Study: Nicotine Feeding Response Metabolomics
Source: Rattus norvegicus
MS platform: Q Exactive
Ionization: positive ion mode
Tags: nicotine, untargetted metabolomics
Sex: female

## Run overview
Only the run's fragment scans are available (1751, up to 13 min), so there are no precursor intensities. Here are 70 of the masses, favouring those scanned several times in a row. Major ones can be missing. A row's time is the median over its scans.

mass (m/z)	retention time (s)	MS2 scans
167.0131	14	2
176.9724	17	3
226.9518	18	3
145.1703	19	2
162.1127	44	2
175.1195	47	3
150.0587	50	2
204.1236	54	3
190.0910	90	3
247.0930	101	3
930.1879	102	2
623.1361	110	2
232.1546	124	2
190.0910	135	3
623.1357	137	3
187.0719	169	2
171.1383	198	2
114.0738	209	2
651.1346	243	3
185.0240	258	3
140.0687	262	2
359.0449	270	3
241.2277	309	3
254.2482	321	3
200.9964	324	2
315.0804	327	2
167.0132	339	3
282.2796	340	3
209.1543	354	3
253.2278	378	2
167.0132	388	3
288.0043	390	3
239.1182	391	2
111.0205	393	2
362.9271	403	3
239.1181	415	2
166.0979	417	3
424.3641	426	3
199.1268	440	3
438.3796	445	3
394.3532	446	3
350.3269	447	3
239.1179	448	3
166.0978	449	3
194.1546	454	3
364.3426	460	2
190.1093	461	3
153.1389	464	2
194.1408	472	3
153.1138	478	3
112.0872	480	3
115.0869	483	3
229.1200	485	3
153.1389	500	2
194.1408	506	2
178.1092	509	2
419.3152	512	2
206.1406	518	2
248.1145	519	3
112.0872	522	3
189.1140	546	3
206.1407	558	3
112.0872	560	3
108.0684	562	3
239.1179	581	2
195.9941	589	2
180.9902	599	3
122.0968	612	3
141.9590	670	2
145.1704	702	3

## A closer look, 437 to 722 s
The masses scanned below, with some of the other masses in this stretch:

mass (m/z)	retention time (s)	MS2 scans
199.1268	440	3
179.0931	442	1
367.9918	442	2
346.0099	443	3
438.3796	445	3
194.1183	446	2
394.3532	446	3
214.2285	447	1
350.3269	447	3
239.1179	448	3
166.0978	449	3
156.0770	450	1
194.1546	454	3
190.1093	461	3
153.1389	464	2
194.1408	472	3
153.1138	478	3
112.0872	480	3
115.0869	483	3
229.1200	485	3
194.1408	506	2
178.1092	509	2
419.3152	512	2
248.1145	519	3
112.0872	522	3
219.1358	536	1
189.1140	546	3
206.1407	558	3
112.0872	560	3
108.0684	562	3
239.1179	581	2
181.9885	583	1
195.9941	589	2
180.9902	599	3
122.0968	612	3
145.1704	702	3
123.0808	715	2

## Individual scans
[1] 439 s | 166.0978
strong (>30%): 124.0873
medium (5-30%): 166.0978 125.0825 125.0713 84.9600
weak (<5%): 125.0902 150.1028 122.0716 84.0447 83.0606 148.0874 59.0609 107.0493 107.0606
Ion C8H12N3O+, likely [M+H]+ of C8H11N3O; structure open.
Chance of each structure for C8H11N3O [M+H]+: N-(2,5-dimethylpyrimidin-4-yl)acetamide, CC(=O)Nc1nc(C)ncc1C (in silico): 0.09; CC(=O)Nc1cnc(C)nc1C (in silico): 0.04; CC(=O)Nc1nc(C)cnc1C (in silico): 0.04; something else: 0.83
Peaks: 124.0873 = C6H10N3+ (C2H2O lost); 125.0713 = C6H9N2O+ (C2H3N lost); 166.0978 = C8H12N3O+ (precursor)

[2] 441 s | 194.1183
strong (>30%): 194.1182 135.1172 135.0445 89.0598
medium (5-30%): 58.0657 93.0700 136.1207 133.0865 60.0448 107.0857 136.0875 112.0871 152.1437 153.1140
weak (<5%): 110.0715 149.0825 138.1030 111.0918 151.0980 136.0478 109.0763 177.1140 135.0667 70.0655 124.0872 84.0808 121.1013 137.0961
Best ion formula, uncertain: C11H16NO2+. A better scan would help confirm this.
Chance of each structure: (3-carboxyphenyl)methyl-trimethylazanium, C[N+](C)(C)Cc1cccc(C(=O)O)c1 as [M]+: 0.24; (4-carboxyphenyl)methyl-trimethylazanium, C[N+](C)(C)Cc1ccc(C(=O)O)cc1 as [M]+: 0.13; 1,3-Benzodioxolylbutanamine, CCC(N)Cc1ccc2c(c1)OCO2 as [M+H]+: 0.05; something else: 0.58
Peaks: 58.0657 = C3H8N+; 60.0448 = C2H6NO+; 93.0700 = C7H9+; 107.0857 = C8H11+ (C3H5NO2 lost); 135.0445 = C8H7O2+ (C3H9N lost); 135.1172 = C10H15+ (CHNO2 lost); 194.1182 = C11H16NO2+ (precursor)

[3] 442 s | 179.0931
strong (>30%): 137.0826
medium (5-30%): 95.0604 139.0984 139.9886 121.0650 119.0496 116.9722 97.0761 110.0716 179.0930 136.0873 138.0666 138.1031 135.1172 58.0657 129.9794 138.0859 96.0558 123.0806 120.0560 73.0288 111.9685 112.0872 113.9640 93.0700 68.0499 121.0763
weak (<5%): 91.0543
Ion C8H11N4O+, likely [M+H]+ of C8H10N4O; structure open.
Peaks: 58.0657 = C3H8N+; 68.0499 = C4H6N+; 95.0604 = C5H7N2+ (C3H4N2O lost); 96.0558 = C4H6N3+ (C4H5NO lost); 97.0761 = C5H9N2+ (C3H2N2O lost); 110.0716 = C5H8N3+ (C3H3NO lost); 112.0872 = C5H10N3+ (C3HNO lost); 120.0560 = C6H6N3+ (C2H5NO lost); 121.0763 = C7H9N2+ (CH2N2O lost); 136.0873 = C7H10N3+ (HNCO lost); 137.0826 = C6H9N4+ (C2H2O lost); 138.0666 = C6H8N3O+ (C2H3N lost); 179.0930 = C8H11N4O+ (precursor)

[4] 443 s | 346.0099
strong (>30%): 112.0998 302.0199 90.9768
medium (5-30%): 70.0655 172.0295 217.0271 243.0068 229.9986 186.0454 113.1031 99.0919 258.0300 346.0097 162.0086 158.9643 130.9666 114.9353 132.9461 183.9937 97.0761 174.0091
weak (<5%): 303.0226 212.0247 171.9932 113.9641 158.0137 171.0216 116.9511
Likely iron adduct ion: FeC10H14N2O8+. A better scan would help confirm this.

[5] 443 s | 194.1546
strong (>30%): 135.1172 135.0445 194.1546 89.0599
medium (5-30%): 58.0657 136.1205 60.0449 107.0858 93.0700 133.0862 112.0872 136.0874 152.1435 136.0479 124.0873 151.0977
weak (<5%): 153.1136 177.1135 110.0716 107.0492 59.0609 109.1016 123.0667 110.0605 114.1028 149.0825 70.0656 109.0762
Ion C12H20NO+, likely [M+H]+ of C12H19NO; structure open. A better scan would help confirm this.
Peaks: 58.0657 = C3H8N+; 60.0449 = C2H6NO+; 93.0700 = C7H9+; 107.0858 = C8H11+ (C4H9NO lost); 135.1172 = C10H15+ (C2H5NO lost); 152.1435 = C10H18N+ (C2H2O lost); 194.1546 = C12H20NO+ (precursor)

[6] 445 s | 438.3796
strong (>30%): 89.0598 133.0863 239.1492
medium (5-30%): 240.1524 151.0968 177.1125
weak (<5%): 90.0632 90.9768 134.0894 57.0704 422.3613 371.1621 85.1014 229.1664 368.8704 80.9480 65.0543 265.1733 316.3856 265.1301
Ion C23H52NO6+, likely [M+NH4]+ of C23H48O6; structure open. Class: Organooxygen compounds.
Chance of each structure for C23H48O6 [M+NH4]+: 2-[2-[2-[2-(2-tridecoxyethoxy)ethoxy]ethoxy]ethoxy]ethanol, CCCCCCCCCCCCCOCCOCCOCCOCCOCCO: 0.13; CCCCCCCCCCCC(C)OCCOCCOCCOCCOCCO (in silico): 0.08; CCCCCCCC(CCCCC)OCCOCCOCCOCCOCCO: 0.03; something else: 0.76
Peaks: 151.0968 = C6H15O4+; 239.1492 = C10H23O6+

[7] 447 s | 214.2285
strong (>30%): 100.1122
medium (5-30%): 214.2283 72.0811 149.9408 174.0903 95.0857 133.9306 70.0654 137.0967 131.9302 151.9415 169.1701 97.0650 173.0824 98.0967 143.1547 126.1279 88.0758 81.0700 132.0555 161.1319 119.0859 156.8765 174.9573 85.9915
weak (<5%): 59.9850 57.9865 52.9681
Ion C12H28N3+, likely [M+H]+ of C12H27N3; structure open.
Peaks: 70.0654 = C4H8N+; 72.0811 = C4H10N+; 81.0700 = C6H9+; 95.0857 = C7H11+; 98.0967 = C6H12N+; 100.1122 = C6H14N+; 126.1279 = C8H16N+ (C4H12N2 lost); 143.1547 = C8H19N2+ (C4H9N lost); 169.1701 = C10H21N2+ (C2H7N lost); 214.2283 = C12H28N3+ (precursor)

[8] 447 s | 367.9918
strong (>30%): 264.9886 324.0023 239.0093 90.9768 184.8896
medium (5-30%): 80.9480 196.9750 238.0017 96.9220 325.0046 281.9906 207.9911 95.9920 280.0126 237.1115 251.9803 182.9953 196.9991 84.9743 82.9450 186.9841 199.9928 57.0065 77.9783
Reads as metal adduct ion. A better scan would help confirm this.

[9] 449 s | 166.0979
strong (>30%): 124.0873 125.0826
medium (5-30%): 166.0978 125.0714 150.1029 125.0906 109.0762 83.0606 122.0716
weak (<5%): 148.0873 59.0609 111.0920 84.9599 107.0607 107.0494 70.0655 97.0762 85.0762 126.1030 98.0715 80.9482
Ion C8H12N3O+, likely [M+H]+ of C8H11N3O; structure open.
Chance of each structure for C8H11N3O [M+H]+: N-(2,5-dimethylpyrimidin-4-yl)acetamide, CC(=O)Nc1nc(C)ncc1C (in silico): 0.09; CC(=O)Nc1cnc(C)nc1C (in silico): 0.04; CC(=O)Nc1nc(C)cnc1C (in silico): 0.04; something else: 0.83
Peaks: 83.0606 = C4H7N2+ (C4H5NO lost); 109.0762 = C6H9N2+ (C2H3NO lost); 122.0716 = C6H8N3+ (C2H4O lost); 124.0873 = C6H10N3+ (C2H2O lost); 125.0714 = C6H9N2O+ (C2H3N lost); 148.0873 = C8H10N3+ (H2O lost); 166.0978 = C8H12N3O+ (precursor)

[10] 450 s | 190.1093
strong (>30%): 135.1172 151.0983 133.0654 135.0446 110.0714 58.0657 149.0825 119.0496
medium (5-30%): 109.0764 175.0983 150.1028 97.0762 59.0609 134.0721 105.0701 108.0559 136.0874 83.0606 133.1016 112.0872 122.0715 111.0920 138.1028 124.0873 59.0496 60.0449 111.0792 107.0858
Composition C9H12N5+; not identified further. A better scan would help confirm this.
Peaks: 58.0657 = C3H8N+; 59.0609 = C2H7N2+; 83.0606 = C4H7N2+; 97.0762 = C5H9N2+ (C4H3N3 lost); 108.0559 = C5H6N3+ (C4H6N2 lost); 109.0764 = C6H9N2+ (C3H3N3 lost); 110.0714 = C5H8N3+ (C4H4N2 lost); 112.0872 = C5H10N3+ (C4H2N2 lost); 122.0715 = C6H8N3+ (C3H4N2 lost); 124.0873 = C6H10N3+ (C3H2N2 lost); 134.0721 = C7H8N3+ (C2H4N2 lost); 136.0874 = C7H10N3+ (C2H2N2 lost); 149.0825 = C7H9N4+ (C2H3N lost); 150.1028 = C8H12N3+ (CN2 lost); 151.0983 = C7H11N4+ (C2HN lost)

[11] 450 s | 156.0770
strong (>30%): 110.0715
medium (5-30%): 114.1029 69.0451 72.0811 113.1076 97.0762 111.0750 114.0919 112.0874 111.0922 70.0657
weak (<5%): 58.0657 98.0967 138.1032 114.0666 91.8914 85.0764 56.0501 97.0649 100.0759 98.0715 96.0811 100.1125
Tentatively histidine, NC(Cc1c[nH]cn1)C(=O)O (C6H9N3O2, [M+H]+).
Chance of each structure for C6H9N3O2 [M+H]+: histidine, NC(Cc1c[nH]cn1)C(=O)O: 0.62; something else: 0.38
Peaks: 58.0657 = C3H8N+ (C3H2N2O2 lost); 69.0451 = C3H5N2+ (C3H5NO2 lost); 70.0657 = C4H8N+ (C2H2N2O2 lost); 72.0811 = C4H10N+ (C2N2O2 lost); 97.0762 = C5H9N2+ (CHNO2 lost); 110.0715 = C5H8N3+ (CH2O2 lost); 112.0874 = C5H10N3+ (CO2 lost); 114.0666 = C4H8N3O+ (C2H2O lost)

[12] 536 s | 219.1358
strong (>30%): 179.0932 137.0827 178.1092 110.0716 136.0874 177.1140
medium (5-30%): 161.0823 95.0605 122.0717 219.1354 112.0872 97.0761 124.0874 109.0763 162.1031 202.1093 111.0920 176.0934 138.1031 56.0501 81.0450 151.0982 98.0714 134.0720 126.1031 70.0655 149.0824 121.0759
Composition C10H15N6+; not identified further.
Peaks: 56.0501 = C3H6N+; 70.0655 = C4H8N+; 81.0450 = C4H5N2+; 95.0605 = C5H7N2+; 97.0761 = C5H9N2+; 98.0714 = C4H8N3+; 109.0763 = C6H9N2+; 110.0716 = C5H8N3+; 111.0920 = C6H11N2+; 112.0872 = C5H10N3+; 121.0759 = C7H9N2+ (C3H6N4 lost); 122.0717 = C6H8N3+ (C4H7N3 lost); 124.0874 = C6H10N3+ (C4H5N3 lost); 126.1031 = C6H12N3+ (C4H3N3 lost); 134.0720 = C7H8N3+ (C3H7N3 lost); 136.0874 = C7H10N3+ (C3H5N3 lost); 137.0827 = C6H9N4+ (C4H6N2 lost); 138.1031 = C7H12N3+ (C3H3N3 lost); 149.0824 = C7H9N4+ (C3H6N2 lost); 151.0982 = C7H11N4+ (C3H4N2 lost); 161.0823 = C8H9N4+ (C2H6N2 lost); 162.1031 = C9H12N3+ (CH3N3 lost); 176.0934 = C8H10N5+ (C2H5N lost); 178.1092 = C8H12N5+ (C2H3N lost); 202.1093 = C10H12N5+ (NH3 lost); 219.1354 = C10H15N6+ (precursor)

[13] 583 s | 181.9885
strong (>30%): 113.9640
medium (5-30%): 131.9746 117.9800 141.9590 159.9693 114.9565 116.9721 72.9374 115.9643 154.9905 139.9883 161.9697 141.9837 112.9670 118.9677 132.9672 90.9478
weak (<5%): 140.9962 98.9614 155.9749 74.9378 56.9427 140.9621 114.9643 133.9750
Reads as inorganic or metal-containing ion.

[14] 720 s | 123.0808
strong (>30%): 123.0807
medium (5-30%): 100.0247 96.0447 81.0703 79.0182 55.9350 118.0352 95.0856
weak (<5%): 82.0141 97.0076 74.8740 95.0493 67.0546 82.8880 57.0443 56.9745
Ion C8H11O+, likely [M+H]+ of C8H10O; structure open.

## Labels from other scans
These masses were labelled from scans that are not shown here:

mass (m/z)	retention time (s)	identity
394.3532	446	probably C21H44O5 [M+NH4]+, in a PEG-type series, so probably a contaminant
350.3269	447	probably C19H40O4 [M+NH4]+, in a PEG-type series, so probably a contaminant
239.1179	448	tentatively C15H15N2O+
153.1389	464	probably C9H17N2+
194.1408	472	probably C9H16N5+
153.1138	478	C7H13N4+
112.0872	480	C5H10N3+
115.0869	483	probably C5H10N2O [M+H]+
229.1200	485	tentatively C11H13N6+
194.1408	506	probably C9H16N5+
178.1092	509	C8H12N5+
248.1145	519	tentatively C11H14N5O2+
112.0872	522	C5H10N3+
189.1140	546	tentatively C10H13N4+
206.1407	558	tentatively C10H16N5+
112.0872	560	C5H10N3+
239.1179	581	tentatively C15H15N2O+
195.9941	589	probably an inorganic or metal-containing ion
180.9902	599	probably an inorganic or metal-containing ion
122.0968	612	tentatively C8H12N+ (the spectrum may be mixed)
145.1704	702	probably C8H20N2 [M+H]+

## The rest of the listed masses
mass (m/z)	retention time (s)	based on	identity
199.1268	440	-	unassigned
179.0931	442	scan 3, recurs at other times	probably C8H10N4O [M+H]+ (perhaps background, or a peak's tail)
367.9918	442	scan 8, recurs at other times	probably a metal adduct ion (perhaps background, or a peak's tail)
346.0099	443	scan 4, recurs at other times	probably an iron adduct ion (perhaps background, or a peak's tail)
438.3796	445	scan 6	probably C23H48O6 [M+NH4]+, in a PEG-type series, so probably a contaminant
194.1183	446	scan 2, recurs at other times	tentatively C11H16NO2+ (perhaps background, or a peak's tail)
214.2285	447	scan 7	probably C12H27N3 [M+H]+
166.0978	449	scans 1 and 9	probably C8H11N3O [M+H]+
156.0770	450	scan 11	tentatively histidine, C6H9N3O2 [M+H]+
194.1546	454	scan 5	probably C12H19NO [M+H]+
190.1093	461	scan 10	probably C9H12N5+
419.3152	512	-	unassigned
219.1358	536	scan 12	C10H15N6+
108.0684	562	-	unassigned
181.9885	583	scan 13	probably an inorganic or metal-containing ion
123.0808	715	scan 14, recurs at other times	probably C8H10O [M+H]+ (perhaps background, or a peak's tail)